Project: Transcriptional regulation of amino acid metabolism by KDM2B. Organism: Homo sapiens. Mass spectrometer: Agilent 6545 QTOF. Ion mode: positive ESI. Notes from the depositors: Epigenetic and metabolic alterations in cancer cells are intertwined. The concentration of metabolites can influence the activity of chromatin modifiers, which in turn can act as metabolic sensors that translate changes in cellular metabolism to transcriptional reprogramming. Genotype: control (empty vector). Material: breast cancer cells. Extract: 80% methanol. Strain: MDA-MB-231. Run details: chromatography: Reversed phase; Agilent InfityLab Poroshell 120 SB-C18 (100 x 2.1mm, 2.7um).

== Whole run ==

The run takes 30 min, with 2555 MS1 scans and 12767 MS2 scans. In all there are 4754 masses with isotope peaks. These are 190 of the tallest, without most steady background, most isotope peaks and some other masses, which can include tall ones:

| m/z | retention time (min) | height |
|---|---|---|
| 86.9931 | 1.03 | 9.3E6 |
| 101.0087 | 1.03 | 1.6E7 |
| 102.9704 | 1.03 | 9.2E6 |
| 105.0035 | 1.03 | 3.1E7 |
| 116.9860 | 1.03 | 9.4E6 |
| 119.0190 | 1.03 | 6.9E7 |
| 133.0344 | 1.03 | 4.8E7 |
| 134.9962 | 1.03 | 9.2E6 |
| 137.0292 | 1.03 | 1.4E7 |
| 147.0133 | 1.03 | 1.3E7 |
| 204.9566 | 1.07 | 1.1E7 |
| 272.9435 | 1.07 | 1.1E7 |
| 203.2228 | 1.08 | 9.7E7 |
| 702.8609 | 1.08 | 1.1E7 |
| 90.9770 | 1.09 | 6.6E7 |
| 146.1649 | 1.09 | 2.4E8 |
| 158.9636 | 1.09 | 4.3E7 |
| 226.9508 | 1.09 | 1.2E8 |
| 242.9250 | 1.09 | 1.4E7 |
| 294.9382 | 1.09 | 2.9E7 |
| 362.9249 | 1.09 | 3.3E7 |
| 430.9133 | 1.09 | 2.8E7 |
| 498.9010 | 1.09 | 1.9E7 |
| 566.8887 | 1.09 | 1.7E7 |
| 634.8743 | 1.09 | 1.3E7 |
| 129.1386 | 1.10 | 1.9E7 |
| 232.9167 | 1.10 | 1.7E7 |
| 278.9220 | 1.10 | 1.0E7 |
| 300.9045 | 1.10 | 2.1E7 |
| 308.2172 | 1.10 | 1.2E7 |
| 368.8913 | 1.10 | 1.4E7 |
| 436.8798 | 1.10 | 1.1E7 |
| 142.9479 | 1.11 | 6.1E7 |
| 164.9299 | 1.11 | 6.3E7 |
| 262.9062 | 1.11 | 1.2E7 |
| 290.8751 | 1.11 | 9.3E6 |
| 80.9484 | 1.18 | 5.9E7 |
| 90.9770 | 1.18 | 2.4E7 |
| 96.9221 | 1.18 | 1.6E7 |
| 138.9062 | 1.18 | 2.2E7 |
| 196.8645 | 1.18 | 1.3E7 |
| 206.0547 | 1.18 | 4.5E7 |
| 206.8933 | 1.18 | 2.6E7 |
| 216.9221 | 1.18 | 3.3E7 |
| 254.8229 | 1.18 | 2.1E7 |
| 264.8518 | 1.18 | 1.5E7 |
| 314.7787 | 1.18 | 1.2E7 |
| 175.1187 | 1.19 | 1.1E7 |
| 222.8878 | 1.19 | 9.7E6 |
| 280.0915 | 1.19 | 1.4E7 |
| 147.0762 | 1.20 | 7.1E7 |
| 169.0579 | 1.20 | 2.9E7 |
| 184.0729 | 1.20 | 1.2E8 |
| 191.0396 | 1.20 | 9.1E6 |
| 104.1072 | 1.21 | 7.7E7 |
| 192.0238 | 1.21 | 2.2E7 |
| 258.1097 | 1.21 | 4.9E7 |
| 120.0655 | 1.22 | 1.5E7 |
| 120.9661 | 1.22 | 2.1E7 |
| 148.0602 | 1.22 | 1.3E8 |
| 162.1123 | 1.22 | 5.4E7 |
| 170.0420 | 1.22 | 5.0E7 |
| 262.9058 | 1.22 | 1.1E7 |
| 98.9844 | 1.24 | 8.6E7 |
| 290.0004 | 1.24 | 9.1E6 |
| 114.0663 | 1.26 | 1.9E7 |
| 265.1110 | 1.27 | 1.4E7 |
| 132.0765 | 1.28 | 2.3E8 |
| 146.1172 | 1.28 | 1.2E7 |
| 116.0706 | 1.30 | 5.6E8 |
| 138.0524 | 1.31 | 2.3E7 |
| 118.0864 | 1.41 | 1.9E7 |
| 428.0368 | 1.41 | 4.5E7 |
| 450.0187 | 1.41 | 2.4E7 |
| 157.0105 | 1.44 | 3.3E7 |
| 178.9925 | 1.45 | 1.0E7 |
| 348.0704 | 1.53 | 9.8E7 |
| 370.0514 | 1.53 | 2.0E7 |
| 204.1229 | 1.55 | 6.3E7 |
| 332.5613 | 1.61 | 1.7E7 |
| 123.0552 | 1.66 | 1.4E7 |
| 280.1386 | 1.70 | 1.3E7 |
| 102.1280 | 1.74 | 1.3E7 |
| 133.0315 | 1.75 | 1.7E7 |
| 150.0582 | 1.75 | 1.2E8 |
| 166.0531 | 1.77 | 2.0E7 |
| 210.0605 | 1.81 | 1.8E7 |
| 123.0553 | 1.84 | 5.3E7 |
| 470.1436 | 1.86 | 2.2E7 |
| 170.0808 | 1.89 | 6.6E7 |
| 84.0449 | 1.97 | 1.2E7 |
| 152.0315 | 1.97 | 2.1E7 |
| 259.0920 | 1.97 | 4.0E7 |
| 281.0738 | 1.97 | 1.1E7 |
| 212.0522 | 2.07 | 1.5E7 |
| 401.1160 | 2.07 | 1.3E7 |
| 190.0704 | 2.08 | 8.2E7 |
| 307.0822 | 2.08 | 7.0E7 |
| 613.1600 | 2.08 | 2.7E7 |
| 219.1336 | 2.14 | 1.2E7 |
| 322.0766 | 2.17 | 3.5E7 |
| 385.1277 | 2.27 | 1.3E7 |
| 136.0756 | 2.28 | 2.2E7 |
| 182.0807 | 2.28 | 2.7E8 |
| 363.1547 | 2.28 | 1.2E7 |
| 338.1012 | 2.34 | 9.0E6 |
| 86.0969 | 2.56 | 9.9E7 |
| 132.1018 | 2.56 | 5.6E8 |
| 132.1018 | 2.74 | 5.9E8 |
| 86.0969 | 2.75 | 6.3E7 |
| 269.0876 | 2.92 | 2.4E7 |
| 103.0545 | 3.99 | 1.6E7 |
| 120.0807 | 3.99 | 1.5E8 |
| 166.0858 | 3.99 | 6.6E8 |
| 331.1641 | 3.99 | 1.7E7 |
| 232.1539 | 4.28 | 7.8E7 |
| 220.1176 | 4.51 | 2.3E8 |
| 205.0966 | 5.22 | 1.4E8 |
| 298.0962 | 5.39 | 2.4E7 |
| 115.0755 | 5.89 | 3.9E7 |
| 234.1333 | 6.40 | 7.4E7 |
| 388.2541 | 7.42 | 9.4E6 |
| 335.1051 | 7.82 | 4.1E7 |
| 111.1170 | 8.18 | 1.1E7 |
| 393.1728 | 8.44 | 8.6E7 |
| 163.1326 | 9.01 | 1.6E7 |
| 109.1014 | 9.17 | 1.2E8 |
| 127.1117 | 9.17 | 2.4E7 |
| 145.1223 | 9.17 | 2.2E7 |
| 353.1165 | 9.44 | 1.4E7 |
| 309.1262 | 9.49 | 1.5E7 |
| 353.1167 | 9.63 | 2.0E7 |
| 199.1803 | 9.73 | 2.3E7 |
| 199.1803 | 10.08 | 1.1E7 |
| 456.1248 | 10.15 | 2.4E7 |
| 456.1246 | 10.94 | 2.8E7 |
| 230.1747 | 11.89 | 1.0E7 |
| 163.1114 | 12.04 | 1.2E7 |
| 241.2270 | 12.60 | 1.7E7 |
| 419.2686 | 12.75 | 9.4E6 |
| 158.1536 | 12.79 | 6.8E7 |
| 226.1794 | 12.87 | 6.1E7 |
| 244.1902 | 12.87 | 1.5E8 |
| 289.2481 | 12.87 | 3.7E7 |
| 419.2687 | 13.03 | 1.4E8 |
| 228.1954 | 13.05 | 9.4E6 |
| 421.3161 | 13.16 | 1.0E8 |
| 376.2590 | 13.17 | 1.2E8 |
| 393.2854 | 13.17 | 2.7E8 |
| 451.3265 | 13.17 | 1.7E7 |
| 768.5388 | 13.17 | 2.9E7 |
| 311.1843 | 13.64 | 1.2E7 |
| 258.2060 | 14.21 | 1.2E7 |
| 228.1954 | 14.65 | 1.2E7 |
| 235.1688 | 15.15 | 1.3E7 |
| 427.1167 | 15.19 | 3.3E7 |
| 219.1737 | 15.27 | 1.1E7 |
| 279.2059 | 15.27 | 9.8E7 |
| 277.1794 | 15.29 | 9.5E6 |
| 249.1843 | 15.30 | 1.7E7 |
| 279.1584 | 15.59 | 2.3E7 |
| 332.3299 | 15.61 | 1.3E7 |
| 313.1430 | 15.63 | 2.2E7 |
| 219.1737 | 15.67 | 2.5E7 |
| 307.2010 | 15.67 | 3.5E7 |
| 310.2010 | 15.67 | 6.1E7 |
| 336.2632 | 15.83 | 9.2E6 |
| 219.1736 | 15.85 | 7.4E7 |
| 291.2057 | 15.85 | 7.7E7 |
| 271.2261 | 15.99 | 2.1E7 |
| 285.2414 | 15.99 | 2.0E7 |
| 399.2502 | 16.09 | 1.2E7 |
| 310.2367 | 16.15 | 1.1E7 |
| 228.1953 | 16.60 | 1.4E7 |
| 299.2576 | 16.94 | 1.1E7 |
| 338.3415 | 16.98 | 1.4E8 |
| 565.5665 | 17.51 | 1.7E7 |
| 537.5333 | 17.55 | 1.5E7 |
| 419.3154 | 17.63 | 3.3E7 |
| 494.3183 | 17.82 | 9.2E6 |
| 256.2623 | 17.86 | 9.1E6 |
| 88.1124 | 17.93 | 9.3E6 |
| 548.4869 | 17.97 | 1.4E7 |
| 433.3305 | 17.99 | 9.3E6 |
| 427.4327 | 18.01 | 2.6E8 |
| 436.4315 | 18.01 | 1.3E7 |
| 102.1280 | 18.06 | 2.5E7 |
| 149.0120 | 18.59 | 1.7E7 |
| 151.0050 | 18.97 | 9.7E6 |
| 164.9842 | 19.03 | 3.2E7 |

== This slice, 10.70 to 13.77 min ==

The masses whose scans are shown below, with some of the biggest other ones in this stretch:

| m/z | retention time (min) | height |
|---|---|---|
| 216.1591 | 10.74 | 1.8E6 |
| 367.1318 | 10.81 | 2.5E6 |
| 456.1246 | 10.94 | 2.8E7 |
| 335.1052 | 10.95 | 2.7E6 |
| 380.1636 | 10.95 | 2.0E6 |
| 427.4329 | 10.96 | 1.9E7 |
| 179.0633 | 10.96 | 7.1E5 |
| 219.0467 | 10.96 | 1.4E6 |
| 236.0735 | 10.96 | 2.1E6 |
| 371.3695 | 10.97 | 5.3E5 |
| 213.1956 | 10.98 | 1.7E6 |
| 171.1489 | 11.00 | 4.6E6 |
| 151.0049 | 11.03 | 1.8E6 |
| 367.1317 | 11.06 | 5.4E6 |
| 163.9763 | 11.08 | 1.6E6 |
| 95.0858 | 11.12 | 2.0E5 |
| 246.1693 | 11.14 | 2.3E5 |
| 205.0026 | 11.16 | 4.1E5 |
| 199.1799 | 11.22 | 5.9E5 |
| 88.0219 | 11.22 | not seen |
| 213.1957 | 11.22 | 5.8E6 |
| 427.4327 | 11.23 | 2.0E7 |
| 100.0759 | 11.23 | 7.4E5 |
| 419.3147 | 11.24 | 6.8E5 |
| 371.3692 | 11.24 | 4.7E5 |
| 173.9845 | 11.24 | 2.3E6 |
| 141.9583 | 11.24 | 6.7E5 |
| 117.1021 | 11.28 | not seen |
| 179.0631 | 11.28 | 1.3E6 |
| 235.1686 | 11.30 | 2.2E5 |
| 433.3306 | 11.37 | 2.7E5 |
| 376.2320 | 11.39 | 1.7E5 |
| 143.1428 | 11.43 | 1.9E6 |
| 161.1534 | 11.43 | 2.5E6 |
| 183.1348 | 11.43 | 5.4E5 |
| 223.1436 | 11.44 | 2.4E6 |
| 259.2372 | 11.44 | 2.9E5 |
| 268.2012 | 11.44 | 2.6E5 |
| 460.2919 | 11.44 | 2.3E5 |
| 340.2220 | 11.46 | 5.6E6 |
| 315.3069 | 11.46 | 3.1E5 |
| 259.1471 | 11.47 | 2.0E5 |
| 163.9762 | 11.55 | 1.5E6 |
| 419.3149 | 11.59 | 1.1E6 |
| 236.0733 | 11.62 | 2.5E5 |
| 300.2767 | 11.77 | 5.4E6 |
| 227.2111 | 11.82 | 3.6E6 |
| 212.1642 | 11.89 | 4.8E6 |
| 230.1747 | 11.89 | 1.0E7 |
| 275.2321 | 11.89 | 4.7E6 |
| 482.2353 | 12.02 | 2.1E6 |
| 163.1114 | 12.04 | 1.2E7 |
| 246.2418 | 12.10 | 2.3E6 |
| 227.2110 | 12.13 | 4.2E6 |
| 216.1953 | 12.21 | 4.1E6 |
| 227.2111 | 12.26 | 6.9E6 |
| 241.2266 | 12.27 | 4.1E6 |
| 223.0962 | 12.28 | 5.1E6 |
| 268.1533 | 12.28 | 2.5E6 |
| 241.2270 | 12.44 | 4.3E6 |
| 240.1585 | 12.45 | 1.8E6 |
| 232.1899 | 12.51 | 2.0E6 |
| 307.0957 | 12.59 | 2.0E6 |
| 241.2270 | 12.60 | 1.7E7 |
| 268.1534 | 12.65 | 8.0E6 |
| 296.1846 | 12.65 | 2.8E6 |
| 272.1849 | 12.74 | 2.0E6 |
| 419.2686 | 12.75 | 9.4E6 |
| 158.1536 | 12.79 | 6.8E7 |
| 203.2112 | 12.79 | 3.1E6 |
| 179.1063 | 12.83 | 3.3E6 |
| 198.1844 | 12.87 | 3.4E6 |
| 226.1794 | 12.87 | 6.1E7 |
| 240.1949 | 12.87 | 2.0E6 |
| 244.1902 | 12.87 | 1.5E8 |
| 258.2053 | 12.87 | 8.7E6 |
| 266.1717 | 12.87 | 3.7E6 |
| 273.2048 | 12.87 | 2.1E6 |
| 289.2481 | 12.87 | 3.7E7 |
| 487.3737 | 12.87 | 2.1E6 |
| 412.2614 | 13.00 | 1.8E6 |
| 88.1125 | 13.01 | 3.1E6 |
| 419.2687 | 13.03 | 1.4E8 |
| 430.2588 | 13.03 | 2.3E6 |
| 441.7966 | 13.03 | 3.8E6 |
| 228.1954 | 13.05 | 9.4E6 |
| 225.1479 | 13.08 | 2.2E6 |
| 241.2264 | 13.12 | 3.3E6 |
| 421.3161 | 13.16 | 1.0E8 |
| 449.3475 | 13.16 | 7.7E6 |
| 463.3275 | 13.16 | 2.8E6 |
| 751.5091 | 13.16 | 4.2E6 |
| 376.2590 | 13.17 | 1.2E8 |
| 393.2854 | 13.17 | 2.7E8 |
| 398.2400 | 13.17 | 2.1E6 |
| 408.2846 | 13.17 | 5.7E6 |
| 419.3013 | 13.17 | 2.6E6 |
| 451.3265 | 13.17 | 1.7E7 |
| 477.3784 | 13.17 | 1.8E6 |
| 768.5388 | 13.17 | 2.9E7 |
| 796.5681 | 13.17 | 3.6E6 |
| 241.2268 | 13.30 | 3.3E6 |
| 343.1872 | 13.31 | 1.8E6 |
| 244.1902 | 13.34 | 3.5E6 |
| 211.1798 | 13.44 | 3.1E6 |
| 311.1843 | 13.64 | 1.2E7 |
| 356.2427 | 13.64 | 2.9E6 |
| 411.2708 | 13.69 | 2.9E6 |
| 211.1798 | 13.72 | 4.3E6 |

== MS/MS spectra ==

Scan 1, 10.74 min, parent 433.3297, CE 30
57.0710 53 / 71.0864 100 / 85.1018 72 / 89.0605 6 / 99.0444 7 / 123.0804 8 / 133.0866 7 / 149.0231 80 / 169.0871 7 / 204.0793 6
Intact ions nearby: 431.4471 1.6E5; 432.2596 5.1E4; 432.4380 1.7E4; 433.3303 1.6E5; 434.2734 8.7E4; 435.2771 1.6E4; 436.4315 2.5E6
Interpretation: Ion C27H45O4+, likely [M+H]+ of C27H44O4; structure open. (p = 0.90). Class: Benzene and substituted derivatives.
Peak formulas, by exact mass: 57.0710: C4H9+; 71.0864: C5H11+; 85.1018: C6H13+; 99.0444: C5H7O2+; 123.0804: C8H11O+; 149.0231: C8H5O3+; 169.0871: C9H13O3+
Structure candidates for C27H44O4 [M+H]+, most likely first: CC(C)CCCCCCCOC(=O)c1ccccc1C(=O)OCCCCCCC(C)C: 0.14; 2-O-decyl 1-O-nonyl benzene-1,2-dicarboxylate, CCCCCCCCCCOC(=O)c1ccccc1C(=O)OCCCCCCCCC: 0.09; something else: 0.77

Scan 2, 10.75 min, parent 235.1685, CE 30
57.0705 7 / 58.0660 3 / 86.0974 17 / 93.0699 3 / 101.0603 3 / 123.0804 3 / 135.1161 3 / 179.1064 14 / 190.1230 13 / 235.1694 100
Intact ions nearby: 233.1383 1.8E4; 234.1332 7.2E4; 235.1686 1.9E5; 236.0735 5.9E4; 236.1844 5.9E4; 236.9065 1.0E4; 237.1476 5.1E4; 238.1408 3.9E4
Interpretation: Mass differences fit C4H8 to 179.1064. Fragments with one fitting formula: 123.0804 C8H11O+, 101.0603 C5H9O2+, 93.0699 C7H9+, 57.0705 C4H9+.

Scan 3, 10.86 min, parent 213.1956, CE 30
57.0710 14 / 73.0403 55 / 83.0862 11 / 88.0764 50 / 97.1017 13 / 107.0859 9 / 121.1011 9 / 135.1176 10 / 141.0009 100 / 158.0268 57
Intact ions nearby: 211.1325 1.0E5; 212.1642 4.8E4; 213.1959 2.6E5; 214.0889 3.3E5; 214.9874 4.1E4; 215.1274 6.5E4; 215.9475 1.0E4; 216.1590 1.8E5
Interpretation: Ion C12H25N2O+, likely [M+H]+ of C12H24N2O; structure open.

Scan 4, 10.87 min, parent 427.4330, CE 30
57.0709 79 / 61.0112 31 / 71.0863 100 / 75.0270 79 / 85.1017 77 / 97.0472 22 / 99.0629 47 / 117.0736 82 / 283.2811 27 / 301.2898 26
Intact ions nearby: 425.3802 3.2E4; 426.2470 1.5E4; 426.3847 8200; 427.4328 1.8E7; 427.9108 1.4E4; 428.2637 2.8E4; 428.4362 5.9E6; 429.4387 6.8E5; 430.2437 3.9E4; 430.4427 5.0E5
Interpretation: Fragments with one fitting formula: 85.1017 C6H13+, 71.0863 C5H11+.

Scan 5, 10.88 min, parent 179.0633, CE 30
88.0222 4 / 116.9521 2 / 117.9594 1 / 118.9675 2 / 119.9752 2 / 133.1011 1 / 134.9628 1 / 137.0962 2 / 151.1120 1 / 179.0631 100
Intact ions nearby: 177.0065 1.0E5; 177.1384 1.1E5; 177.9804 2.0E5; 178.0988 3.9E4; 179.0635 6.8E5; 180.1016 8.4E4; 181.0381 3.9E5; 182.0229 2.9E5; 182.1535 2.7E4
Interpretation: Unassigned.

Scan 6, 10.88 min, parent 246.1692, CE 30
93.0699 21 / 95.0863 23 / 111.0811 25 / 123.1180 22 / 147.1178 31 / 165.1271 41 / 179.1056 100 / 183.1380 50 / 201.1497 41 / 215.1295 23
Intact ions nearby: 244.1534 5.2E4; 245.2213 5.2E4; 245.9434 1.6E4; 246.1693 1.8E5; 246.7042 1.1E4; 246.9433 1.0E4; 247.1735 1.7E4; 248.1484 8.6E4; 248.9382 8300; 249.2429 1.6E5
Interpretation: Ion formula probably C12H24NO4+. (p = 0.81).
Peak formulas, by exact mass: 93.0699: C7H9+; 95.0863: C7H11+; 111.0811: C7H11O+; 123.1180: C9H15+; 147.1178: C11H15+; 165.1271: C11H17O+; 183.1380: C11H19O2+ loss of CH5NO2; 201.1497: C11H21O3+ loss of CH3NO; 215.1295: C11H19O4+ loss of CH5N

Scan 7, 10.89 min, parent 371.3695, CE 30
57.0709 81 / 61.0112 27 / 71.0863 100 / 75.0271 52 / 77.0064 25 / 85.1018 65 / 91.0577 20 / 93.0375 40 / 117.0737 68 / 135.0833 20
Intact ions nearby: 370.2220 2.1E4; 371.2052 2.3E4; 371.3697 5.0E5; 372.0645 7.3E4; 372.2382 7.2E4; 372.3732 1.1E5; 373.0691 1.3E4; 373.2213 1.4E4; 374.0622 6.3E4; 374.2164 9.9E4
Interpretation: Fragments with one fitting formula: 85.1018 C6H13+, 71.0863 C5H11+.

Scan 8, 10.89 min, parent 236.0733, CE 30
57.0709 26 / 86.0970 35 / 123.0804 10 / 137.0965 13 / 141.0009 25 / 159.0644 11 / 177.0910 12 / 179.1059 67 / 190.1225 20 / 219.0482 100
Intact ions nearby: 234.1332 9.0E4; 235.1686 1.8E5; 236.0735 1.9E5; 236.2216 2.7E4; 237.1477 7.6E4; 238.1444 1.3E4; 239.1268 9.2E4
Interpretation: [M+NH4]+ of C12H10O2S; best candidate, uncertain: Diphenylsulfone, O=S(=O)(c1ccccc1)c1ccccc1. (p = 0.53).
Peak formulas, by exact mass: 57.0709: C4H9+; 123.0804: C8H11O+; 137.0965: C9H13O+ loss of C3HNOS; 141.0009: C6H5O2S+ loss of C6H9N; 177.0910: C11H13O2+ loss of CHNS; 219.0482: C12H11O2S+ loss of NH3
Structure candidates for C12H10O2S [M+NH4]+, most likely first: Diphenylsulfone, O=S(=O)(c1ccccc1)c1ccccc1: 0.53; something else: 0.47

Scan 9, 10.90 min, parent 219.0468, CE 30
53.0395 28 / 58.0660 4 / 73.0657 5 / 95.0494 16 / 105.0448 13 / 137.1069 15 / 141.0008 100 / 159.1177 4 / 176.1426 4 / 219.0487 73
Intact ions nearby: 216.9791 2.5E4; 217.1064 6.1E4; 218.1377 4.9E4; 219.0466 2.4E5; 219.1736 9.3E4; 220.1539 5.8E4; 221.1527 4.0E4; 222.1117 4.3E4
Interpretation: Appears at about the same time as scan 8, and together they fit one molecule, C12H10O2S, as [M+NH4]+ there and [M+H]+ here. Diphenylsulfone, O=S(=O)(c1ccccc1)c1ccccc1; C12H10O2S, [M+H]+. No standard was run. (p = 0.90). Class: Benzene and substituted derivatives.
Peak formulas, by exact mass: 53.0395: C4H5+; 95.0494: C6H7O+; 141.0008: C6H5O2S+ from *S(=O)(=O)c1ccccc1; 219.0487: C12H11O2S+ precursor
Structure candidates for C12H10O2S [M+H]+, most likely first: Diphenylsulfone, O=S(=O)(c1ccccc1)c1ccccc1: 0.90; something else: 0.10

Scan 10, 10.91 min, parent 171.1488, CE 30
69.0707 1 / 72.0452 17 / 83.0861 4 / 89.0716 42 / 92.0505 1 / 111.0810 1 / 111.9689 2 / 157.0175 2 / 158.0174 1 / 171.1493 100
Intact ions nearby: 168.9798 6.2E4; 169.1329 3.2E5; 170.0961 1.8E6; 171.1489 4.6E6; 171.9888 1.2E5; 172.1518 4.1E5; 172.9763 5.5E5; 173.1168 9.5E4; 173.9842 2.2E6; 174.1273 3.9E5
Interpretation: [M+H]+ of C9H18N2O; best candidate, uncertain: 3-Cyclohexyl-1,1-dimethylurea, CN(C)C(=O)NC1CCCCC1. (p = 0.65).
Peak formulas, by exact mass: 72.0452: C3H6NO+ loss of C6H13N; 83.0861: C6H11+ loss of C3H8N2O; 89.0716: C3H9N2O+ loss of C6H10; 171.1493: C9H19N2O+ precursor
Structure candidates for C9H18N2O [M+H]+, most likely first: 3-Cyclohexyl-1,1-dimethylurea, CN(C)C(=O)NC1CCCCC1: 0.65; something else: 0.35

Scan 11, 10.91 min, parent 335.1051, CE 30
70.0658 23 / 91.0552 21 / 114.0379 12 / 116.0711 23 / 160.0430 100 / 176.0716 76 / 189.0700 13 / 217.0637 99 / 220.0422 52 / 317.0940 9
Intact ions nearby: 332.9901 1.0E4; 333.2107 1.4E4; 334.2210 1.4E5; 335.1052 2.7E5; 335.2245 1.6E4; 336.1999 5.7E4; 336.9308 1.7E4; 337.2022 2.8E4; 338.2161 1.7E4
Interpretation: [M+H]+, C16H18N2O4S, CC1(C)SC2C(NC(=O)Cc3ccccc3)C(=O)N2C1C(=O)O, Penicillin G [level 2].
Peak formulas, by exact mass: 70.0658: C4H8N+; 91.0552: C7H7+ benzyl/tropylium; 114.0379: C5H8NS+; 116.0711: C5H10NO2+; 160.0430: C6H10NO2S+; 176.0716: C10H10NO2+

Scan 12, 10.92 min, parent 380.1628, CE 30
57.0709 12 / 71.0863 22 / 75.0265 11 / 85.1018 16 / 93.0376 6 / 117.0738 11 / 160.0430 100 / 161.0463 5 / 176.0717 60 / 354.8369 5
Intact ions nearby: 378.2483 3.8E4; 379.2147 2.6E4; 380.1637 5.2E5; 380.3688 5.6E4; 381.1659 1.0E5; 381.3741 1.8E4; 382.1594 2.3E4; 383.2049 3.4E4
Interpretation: Candidate ion formulas, none certain: C18H26N3O4S+, score 0.87. If right, neutral C18H25N3O4S, [M+H]+. Under C18H26N3O4S+: peaks explained: 176.0717 C10H10NO2+, 160.0430 C6H10NO2S+, 117.0738 C6H13S+, 93.0376 C3H9OS+, 85.1018 C6H13+, 75.0265 C3H7S+, 71.0863 C5H11+, 57.0709 C4H9+.

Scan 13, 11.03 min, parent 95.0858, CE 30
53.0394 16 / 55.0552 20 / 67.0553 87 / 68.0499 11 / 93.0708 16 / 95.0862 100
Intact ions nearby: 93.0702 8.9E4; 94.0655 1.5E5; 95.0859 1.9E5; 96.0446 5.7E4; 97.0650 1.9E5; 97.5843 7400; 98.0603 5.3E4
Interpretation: Mass differences fit C2H4 to 67.0553, C3H6 to 53.0394.

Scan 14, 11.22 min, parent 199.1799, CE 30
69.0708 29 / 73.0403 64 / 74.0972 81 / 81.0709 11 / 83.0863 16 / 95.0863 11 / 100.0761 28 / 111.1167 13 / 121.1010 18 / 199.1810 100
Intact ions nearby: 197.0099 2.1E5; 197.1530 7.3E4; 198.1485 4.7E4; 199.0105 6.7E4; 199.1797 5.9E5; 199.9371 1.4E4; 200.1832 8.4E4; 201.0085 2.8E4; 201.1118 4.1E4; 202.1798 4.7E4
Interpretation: Ion C11H23N2O+, likely [M+H]+ of C11H22N2O; structure open. (p = 0.90).
Peak formulas, by exact mass: 69.0708: C5H9+; 73.0403: C2H5N2O+; 74.0972: C4H12N+; 81.0709: C6H9+; 83.0863: C6H11+; 95.0863: C7H11+; 100.0761: C5H10NO+ loss of C6H13N; 111.1167: C8H15+ loss of C3H8N2O; 121.1010: C9H13+; 199.1810: C11H23N2O+ precursor
Structure candidates for C11H22N2O [M+H]+, most likely first: 3-cyclohexyl-1,1-diethylurea, CCN(CC)C(=O)NC1CCCCC1: 0.10; something else: 0.90

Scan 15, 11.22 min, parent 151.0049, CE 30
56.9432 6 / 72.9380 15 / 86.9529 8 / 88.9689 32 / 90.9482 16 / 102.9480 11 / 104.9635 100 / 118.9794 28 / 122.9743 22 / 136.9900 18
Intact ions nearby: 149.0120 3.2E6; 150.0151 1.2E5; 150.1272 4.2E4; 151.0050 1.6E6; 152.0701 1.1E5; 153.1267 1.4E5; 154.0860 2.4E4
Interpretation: Likely inorganic or metal-containing ion. (p = 0.80)

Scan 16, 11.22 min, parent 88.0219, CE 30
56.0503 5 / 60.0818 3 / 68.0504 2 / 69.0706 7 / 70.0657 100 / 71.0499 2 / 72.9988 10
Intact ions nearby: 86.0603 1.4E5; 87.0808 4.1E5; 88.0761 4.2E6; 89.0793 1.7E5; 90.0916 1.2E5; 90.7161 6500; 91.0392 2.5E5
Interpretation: No annotation.

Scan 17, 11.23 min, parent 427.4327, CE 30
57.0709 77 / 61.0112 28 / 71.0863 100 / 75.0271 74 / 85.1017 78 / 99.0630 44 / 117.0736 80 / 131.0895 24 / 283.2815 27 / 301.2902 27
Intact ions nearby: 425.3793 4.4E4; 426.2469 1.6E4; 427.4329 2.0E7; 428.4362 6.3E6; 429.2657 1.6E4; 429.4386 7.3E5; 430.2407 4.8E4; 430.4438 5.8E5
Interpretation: Fragments with one fitting formula: 85.1017 C6H13+, 71.0863 C5H11+.

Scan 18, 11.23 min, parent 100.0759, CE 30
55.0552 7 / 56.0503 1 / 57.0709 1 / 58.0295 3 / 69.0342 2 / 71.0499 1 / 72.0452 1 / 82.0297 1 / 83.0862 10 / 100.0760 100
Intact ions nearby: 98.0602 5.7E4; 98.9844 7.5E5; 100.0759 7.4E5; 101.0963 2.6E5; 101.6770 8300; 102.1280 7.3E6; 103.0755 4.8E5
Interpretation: Ion formula probably C5H10NO+. (p = 0.85).
Peak formulas, by exact mass: 55.0552: C4H7+ loss of CH3NO; 56.0503: C3H6N+ loss of C2H4O; 57.0709: C4H9+ loss of HNCO; 58.0295: C2H4NO+ loss of C3H6; 69.0342: C4H5O+ loss of CH5N; 71.0499: C4H7O+ loss of CH3N; 72.0452: C3H6NO+ loss of C2H4; 100.0760: C5H10NO+ precursor

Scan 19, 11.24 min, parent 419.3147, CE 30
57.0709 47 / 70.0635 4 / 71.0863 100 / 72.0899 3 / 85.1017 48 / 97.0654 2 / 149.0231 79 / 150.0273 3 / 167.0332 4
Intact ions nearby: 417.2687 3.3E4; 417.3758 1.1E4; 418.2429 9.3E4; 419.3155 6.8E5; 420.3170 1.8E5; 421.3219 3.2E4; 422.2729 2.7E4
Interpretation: Fragments with one fitting formula: 85.1017 C6H13+, 71.0863 C5H11+.

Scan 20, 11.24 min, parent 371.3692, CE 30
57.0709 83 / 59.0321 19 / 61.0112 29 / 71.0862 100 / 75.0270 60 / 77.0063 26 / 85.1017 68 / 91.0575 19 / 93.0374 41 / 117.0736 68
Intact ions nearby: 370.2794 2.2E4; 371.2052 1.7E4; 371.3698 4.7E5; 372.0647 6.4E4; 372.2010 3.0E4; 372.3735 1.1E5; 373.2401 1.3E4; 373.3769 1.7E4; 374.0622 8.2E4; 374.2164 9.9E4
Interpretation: Fragments with one fitting formula: 85.1017 C6H13+, 71.0862 C5H11+.

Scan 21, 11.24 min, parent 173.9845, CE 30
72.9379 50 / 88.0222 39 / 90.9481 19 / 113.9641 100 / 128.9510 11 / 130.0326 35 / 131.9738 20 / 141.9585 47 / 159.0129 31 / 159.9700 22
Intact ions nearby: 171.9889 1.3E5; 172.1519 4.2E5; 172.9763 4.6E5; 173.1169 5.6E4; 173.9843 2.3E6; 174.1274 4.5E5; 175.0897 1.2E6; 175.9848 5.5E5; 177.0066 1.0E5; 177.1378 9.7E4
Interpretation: Likely inorganic or metal-containing ion. (p = 0.80)

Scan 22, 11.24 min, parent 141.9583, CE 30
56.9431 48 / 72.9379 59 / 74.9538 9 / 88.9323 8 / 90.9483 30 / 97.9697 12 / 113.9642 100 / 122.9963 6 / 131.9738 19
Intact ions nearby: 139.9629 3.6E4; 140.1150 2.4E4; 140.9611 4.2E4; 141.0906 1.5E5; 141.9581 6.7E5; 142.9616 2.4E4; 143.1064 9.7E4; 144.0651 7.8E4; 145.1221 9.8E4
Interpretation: Likely inorganic or metal-containing ion. (p = 0.80)

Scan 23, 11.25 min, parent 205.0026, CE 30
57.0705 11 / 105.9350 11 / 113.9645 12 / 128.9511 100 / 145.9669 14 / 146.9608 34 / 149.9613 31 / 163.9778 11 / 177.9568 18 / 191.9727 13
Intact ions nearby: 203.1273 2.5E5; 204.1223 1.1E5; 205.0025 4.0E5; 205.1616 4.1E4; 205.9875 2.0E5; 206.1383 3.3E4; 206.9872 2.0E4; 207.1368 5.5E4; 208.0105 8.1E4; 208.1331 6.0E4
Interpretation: Likely inorganic or metal-containing ion. (p = 0.80)

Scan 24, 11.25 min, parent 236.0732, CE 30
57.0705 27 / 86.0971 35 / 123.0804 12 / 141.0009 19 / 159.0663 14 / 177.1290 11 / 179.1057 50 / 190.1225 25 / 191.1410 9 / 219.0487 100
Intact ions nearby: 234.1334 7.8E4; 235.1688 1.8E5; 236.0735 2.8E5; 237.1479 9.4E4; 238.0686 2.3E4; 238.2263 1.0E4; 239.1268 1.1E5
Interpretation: This mass peaks at the same time as that of scan 9, and together they fit one molecule, C12H10O2S, as [M+H]+ there and [M+NH4]+ here. [M+NH4]+ of C12H10O2S; best candidate, uncertain: Diphenylsulfone, O=S(=O)(c1ccccc1)c1ccccc1. (p = 0.53).
Peak formulas, by exact mass: 57.0705: C4H9+; 123.0804: C8H11O+; 141.0009: C6H5O2S+ loss of C6H9N; 219.0487: C12H11O2S+ loss of NH3
Structure candidates for C12H10O2S [M+NH4]+, most likely first: Diphenylsulfone, O=S(=O)(c1ccccc1)c1ccccc1: 0.53; something else: 0.47

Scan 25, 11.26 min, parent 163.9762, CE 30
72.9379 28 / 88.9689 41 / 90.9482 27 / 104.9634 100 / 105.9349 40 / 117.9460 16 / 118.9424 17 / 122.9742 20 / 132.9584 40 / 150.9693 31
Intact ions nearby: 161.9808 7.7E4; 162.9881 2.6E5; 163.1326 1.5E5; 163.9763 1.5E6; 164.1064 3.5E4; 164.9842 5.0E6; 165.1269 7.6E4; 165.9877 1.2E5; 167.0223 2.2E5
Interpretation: Likely inorganic or metal-containing ion. (p = 0.80)

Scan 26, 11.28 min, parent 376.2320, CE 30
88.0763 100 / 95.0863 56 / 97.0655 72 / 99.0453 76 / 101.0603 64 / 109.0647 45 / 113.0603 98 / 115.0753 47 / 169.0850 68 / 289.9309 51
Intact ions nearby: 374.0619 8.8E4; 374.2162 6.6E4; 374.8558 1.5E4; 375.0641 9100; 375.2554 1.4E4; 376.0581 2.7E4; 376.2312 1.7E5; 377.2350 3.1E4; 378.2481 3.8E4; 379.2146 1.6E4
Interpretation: Ion formula probably C18H34NO7+. (p = 0.78).
Peak formulas, by exact mass: 95.0863: C7H11+; 97.0655: C6H9O+; 99.0453: C5H7O2+; 101.0603: C5H9O2+; 109.0647: C7H9O+; 113.0603: C6H9O2+; 115.0753: C6H11O2+

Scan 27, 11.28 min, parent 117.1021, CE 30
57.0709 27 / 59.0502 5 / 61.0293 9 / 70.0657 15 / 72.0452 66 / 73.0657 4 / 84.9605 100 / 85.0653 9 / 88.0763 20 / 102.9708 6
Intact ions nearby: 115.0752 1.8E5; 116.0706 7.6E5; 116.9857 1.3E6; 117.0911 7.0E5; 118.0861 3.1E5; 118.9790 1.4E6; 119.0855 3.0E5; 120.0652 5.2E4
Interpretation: Ion C5H13N2O+, likely [M+H]+ of C5H12N2O; structure open. (p = 0.86).
Peak formulas, by exact mass: 57.0709: C4H9+ loss of CH4N2O; 59.0502: C3H7O+ loss of C2H6N2; 70.0657: C4H8N+ loss of CH5NO; 72.0452: C3H6NO+ loss of C2H7N; 73.0657: C4H9O+ loss of CH4N2; 88.0763: C4H10NO+ loss of CH3N
Structure candidates for C5H12N2O [M+H]+, most likely first: Tetramethylurea, CN(C)C(=O)N(C)C: 0.37; something else: 0.63

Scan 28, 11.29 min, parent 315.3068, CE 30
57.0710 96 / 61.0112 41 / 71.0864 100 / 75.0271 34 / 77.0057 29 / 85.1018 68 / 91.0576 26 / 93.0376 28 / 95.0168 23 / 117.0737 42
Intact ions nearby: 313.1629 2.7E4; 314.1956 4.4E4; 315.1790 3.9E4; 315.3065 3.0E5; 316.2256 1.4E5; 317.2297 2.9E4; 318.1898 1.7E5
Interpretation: Fragments with one fitting formula: 85.1018 C6H13+.

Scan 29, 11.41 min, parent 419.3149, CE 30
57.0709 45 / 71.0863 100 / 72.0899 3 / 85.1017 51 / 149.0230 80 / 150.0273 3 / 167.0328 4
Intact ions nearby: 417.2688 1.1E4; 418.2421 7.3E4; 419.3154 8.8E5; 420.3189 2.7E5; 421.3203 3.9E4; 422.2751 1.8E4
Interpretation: Ion C26H43O4+, likely [M+H]+ of C26H42O4; structure open. This spectrum alone may not be enough to confirm it. (p = 0.71).
Peak formulas, by exact mass: 57.0709: C4H9+; 71.0863: C5H11+; 85.1017: C6H13+; 149.0230: C8H5O3+

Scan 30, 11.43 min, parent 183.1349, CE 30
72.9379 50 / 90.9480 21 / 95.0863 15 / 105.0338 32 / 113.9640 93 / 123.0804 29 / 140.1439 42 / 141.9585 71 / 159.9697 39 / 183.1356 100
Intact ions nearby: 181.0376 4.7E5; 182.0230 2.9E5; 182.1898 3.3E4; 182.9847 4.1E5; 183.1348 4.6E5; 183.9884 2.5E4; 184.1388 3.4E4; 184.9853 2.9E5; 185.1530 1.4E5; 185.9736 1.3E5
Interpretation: Composition C9H20NaO2+; not identified further. Another ion of the same compound would help confirm this. Some main peaks are unassigned, so the spectrum may be mixed.

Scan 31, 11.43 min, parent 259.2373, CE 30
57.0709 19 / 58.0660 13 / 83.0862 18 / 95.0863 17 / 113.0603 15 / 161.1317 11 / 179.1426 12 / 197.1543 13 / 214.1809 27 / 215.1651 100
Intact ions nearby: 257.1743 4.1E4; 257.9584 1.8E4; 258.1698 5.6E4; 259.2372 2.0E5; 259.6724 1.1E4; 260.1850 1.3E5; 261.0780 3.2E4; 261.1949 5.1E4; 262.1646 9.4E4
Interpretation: Ion formula probably C14H31N2O2+. This spectrum alone may not be enough to confirm it. Some main peaks are unassigned, so the spectrum may be mixed.

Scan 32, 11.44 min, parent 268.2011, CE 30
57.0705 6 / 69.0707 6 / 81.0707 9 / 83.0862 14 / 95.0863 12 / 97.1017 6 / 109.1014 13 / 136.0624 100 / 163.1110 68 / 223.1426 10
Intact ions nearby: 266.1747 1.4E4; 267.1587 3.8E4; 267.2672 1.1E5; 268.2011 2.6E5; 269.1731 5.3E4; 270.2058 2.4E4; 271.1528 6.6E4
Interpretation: Fragments with one fitting formula: 109.1014 C8H13+, 97.1017 C7H13+, 95.0863 C7H11+, 83.0862 C6H11+, 57.0705 C4H9+.

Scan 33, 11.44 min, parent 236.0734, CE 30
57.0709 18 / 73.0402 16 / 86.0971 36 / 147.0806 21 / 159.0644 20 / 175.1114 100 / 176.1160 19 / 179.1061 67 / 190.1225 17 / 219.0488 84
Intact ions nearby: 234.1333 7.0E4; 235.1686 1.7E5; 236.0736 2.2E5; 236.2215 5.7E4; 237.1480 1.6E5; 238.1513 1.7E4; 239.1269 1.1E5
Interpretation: Composition C12H14NO2S+; not identified further. Another ion of the same compound would help confirm this.

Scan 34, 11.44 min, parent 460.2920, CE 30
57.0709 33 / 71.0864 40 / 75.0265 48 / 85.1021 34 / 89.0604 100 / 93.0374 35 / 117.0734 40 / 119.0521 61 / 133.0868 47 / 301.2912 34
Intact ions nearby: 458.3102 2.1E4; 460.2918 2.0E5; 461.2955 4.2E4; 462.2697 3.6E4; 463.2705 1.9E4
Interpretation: Fragments with one fitting formula: 133.0868 C6H13O3+, 89.0604 C4H9O2+. Commonly read as 133.0868 (polyethylene glycol unit), 89.0604 (polyethylene glycol unit), though other structures fit.

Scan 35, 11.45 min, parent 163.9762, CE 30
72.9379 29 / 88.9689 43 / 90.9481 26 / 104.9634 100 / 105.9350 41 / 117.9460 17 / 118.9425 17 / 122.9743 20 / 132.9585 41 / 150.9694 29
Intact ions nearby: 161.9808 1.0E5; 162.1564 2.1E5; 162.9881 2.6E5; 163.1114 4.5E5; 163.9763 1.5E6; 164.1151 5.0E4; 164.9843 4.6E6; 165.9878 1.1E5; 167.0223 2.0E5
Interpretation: Likely inorganic or metal-containing ion. (p = 0.80)

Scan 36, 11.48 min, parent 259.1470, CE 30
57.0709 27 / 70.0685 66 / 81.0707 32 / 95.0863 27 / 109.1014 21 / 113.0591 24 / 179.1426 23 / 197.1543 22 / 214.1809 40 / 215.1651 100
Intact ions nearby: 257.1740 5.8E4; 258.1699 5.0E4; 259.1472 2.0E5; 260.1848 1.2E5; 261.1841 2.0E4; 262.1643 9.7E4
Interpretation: Fragments with one fitting formula: 109.1014 C8H13+, 95.0863 C7H11+.

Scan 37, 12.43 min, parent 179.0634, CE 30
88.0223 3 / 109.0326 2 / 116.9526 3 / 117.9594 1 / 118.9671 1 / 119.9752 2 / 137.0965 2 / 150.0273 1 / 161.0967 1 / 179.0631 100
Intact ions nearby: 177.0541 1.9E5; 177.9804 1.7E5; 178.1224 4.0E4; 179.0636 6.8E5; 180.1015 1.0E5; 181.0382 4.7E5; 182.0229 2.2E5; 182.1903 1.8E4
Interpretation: Not annotated.

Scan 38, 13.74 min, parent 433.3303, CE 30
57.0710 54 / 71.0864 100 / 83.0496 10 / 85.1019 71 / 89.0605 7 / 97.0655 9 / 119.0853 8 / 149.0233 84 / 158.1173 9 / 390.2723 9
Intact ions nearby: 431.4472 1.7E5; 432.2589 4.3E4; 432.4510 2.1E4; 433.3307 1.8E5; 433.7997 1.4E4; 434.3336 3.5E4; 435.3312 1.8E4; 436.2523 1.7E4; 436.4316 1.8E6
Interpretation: Ion C27H45O4+, likely [M+H]+ of C27H44O4; structure open. (p = 0.89).
Peak formulas, by exact mass: 57.0710: C4H9+; 71.0864: C5H11+; 83.0496: C5H7O+; 85.1019: C6H13+; 97.0655: C6H9O+; 119.0853: C9H11+; 149.0233: C8H5O3+
Structure candidates for C27H44O4 [M+H]+, most likely first: CC(C)CCCCCCCOC(=O)c1ccccc1C(=O)OCCCCCCC(C)C: 0.14; 2-O-decyl 1-O-nonyl benzene-1,2-dicarboxylate, CCCCCCCCCCOC(=O)c1ccccc1C(=O)OCCCCCCCCC: 0.09; something else: 0.77

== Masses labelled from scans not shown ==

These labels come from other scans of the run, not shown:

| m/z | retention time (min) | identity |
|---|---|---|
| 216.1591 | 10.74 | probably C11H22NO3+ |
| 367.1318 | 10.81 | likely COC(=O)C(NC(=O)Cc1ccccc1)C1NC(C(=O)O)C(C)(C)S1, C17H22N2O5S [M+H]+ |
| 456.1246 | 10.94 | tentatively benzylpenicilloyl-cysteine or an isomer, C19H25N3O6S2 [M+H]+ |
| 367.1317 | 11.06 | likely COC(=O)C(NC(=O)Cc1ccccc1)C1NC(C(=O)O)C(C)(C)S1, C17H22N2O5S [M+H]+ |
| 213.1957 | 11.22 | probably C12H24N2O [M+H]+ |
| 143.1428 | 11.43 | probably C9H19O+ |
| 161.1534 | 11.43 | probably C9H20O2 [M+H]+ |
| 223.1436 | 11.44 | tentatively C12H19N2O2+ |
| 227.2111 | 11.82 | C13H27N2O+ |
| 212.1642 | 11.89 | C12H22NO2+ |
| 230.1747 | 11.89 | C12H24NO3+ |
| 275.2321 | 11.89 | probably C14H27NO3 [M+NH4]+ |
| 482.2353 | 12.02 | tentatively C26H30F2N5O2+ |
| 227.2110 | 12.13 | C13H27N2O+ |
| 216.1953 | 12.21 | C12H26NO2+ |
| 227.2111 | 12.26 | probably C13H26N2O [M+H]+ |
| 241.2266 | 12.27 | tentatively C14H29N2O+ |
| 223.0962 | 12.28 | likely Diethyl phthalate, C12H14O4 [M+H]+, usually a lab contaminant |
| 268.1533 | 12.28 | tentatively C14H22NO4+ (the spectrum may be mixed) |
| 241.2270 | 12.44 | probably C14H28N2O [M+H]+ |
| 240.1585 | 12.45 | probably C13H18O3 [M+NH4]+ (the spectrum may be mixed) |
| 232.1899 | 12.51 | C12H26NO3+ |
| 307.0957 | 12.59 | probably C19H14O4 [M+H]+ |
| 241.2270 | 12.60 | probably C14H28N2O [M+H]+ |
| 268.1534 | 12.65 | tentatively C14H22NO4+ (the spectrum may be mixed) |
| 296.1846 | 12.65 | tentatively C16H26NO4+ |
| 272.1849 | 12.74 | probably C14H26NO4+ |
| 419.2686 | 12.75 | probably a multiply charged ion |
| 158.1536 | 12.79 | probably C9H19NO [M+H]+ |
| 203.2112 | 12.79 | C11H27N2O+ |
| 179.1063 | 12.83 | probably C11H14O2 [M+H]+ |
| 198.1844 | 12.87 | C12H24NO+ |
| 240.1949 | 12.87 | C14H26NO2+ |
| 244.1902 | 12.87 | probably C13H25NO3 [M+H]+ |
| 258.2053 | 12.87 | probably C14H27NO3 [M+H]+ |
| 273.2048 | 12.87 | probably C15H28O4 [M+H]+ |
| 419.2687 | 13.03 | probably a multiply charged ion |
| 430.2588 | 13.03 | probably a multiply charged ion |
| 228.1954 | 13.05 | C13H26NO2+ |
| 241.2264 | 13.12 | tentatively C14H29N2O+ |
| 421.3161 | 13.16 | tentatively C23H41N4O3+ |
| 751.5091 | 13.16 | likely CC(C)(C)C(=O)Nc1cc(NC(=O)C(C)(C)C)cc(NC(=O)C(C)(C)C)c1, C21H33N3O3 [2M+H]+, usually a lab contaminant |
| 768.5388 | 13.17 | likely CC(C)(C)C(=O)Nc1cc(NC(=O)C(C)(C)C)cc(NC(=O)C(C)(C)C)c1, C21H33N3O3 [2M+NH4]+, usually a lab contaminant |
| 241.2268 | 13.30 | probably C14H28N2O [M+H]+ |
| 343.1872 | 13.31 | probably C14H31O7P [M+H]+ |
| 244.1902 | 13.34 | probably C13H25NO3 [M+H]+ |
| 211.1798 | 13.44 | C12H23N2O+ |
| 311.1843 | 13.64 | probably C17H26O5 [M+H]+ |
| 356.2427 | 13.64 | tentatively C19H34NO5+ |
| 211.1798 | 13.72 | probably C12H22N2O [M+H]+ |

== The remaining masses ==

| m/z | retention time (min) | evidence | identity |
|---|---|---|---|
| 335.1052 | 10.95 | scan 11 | putatively Penicillin G, C16H18N2O4S [M+H]+ |
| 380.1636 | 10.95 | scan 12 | unlabelled |
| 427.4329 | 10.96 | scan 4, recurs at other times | unlabelled (perhaps background, or a peak's tail) |
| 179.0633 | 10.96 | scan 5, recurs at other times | unlabelled (perhaps background, or a peak's tail) |
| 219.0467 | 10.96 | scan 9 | Diphenylsulfone, C12H10O2S [M+H]+, usually a lab contaminant |
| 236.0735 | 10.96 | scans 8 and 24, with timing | probably [M+NH4]+ of the molecule that gives 219.0467 (Diphenylsulfone), usually a lab contaminant |
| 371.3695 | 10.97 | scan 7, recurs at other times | unlabelled (perhaps background, or a peak's tail) |
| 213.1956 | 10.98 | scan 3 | probably C12H24N2O [M+H]+ |
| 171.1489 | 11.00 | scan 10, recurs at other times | tentatively 3-Cyclohexyl-1,1-dimethylurea, C9H18N2O [M+H]+ (perhaps background, or a peak's tail) |
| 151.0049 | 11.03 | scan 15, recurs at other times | probably an inorganic or metal-containing ion (perhaps background, or a peak's tail) |
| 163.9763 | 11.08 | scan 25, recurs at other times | probably an inorganic or metal-containing ion (perhaps background, or a peak's tail) |
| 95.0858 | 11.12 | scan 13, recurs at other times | unlabelled (perhaps background, or a peak's tail) |
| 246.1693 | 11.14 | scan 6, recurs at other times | tentatively C12H24NO4+ (perhaps background, or a peak's tail) |
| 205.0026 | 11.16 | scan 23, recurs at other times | probably an inorganic or metal-containing ion (perhaps background, or a peak's tail) |
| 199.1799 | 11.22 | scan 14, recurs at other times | probably C11H22N2O [M+H]+ (perhaps background, or a peak's tail) |
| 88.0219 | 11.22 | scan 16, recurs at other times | unlabelled (perhaps background, or a peak's tail) |
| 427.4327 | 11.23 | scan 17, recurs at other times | unlabelled (perhaps background, or a peak's tail) |
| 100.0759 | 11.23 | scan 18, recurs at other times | tentatively C5H10NO+ (perhaps background, or a peak's tail) |
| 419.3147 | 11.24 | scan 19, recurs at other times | unlabelled (perhaps background, or a peak's tail) |
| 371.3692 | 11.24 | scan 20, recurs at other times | unlabelled (perhaps background, or a peak's tail) |
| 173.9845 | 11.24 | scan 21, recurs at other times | probably an inorganic or metal-containing ion (perhaps background, or a peak's tail) |
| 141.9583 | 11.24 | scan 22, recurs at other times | probably an inorganic or metal-containing ion (perhaps background, or a peak's tail) |
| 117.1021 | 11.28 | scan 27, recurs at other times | probably C5H12N2O [M+H]+ (not in the survey scan, so doubtful) (perhaps background, or a peak's tail) |
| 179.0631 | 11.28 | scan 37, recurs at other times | unlabelled (perhaps background, or a peak's tail) |
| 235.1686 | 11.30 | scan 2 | unlabelled |
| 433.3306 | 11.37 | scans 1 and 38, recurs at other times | probably C27H44O4 [M+H]+ (perhaps background, or a peak's tail) |
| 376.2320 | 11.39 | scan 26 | tentatively C18H34NO7+ |
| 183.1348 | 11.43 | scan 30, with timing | probably [M+Na]+ of the molecule that gives 161.1534 (C9H20O2) |
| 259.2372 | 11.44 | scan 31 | tentatively C14H31N2O2+ (the spectrum may be mixed) |
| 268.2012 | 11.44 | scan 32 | unlabelled |
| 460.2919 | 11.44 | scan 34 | unlabelled |
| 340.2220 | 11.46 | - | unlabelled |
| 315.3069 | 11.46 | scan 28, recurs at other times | unlabelled (perhaps background, or a peak's tail) |
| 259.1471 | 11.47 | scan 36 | unlabelled |
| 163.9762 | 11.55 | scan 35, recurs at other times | probably an inorganic or metal-containing ion (perhaps background, or a peak's tail) |
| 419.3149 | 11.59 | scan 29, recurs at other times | probably C26H42O4 [M+H]+ (perhaps background, or a peak's tail) |
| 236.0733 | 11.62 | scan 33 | probably C12H14NO2S+ |
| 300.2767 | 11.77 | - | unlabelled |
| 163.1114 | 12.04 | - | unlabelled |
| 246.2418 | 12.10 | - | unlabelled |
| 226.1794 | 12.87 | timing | probably [M+H-H2O]+ of the molecule that gives 244.1902 (C13H25NO3) |
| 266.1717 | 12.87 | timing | probably [M+Na]+ of the molecule that gives 244.1902 (C13H25NO3) |
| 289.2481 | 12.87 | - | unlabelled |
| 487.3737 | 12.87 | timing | probably [2M+H]+ of the molecule that gives 244.1902 (C13H25NO3) |
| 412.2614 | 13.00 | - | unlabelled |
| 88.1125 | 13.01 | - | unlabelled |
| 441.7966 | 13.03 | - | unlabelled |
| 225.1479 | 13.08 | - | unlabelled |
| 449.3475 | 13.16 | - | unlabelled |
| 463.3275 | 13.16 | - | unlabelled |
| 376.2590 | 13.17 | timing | probably [M+H]+ of the molecule that gives 768.5388 (C21H33N3O3), usually a lab contaminant |
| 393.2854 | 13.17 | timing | probably [M+NH4]+ of the molecule that gives 768.5388 (C21H33N3O3), usually a lab contaminant |
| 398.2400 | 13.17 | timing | probably [M+Na]+ of the molecule that gives 751.5091 (C21H33N3O3), usually a lab contaminant |
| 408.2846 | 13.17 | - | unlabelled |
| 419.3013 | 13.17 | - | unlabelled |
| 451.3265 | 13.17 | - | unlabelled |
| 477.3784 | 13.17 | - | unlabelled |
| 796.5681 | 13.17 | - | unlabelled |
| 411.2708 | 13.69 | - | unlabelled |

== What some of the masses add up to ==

- At 10.96 min, 2 masses probably come from one molecule, Diphenylsulfone (C12H10O2S), usually a lab contaminant: 219.0467 [M+H]+ and 236.0735 [M+NH4]+.
- At 11.43 min, 2 masses probably come from one molecule, C9H20O2: 161.1534 [M+H]+ and 183.1348 [M+Na]+.
- At 12.87 min, 4 masses probably come from one molecule, C13H25NO3: 244.1902 [M+H]+, 266.1717 [M+Na]+, 226.1794 [M+H-H2O]+ and 487.3737 [2M+H]+.
- At 13.16 min, 2 masses probably come from one molecule, likely CC(C)(C)C(=O)Nc1cc(NC(=O)C(C)(C)C)cc(NC(=O)C(C)(C)C)c1 (C21H33N3O3), usually a lab contaminant: 751.5091 [2M+H]+ and 398.2400 [M+Na]+.
- At 13.17 min, 3 masses probably come from one molecule, likely CC(C)(C)C(=O)Nc1cc(NC(=O)C(C)(C)C)cc(NC(=O)C(C)(C)C)c1 (C21H33N3O3), usually a lab contaminant: 768.5388 [2M+NH4]+, 376.2590 [M+H]+ and 393.2854 [M+NH4]+.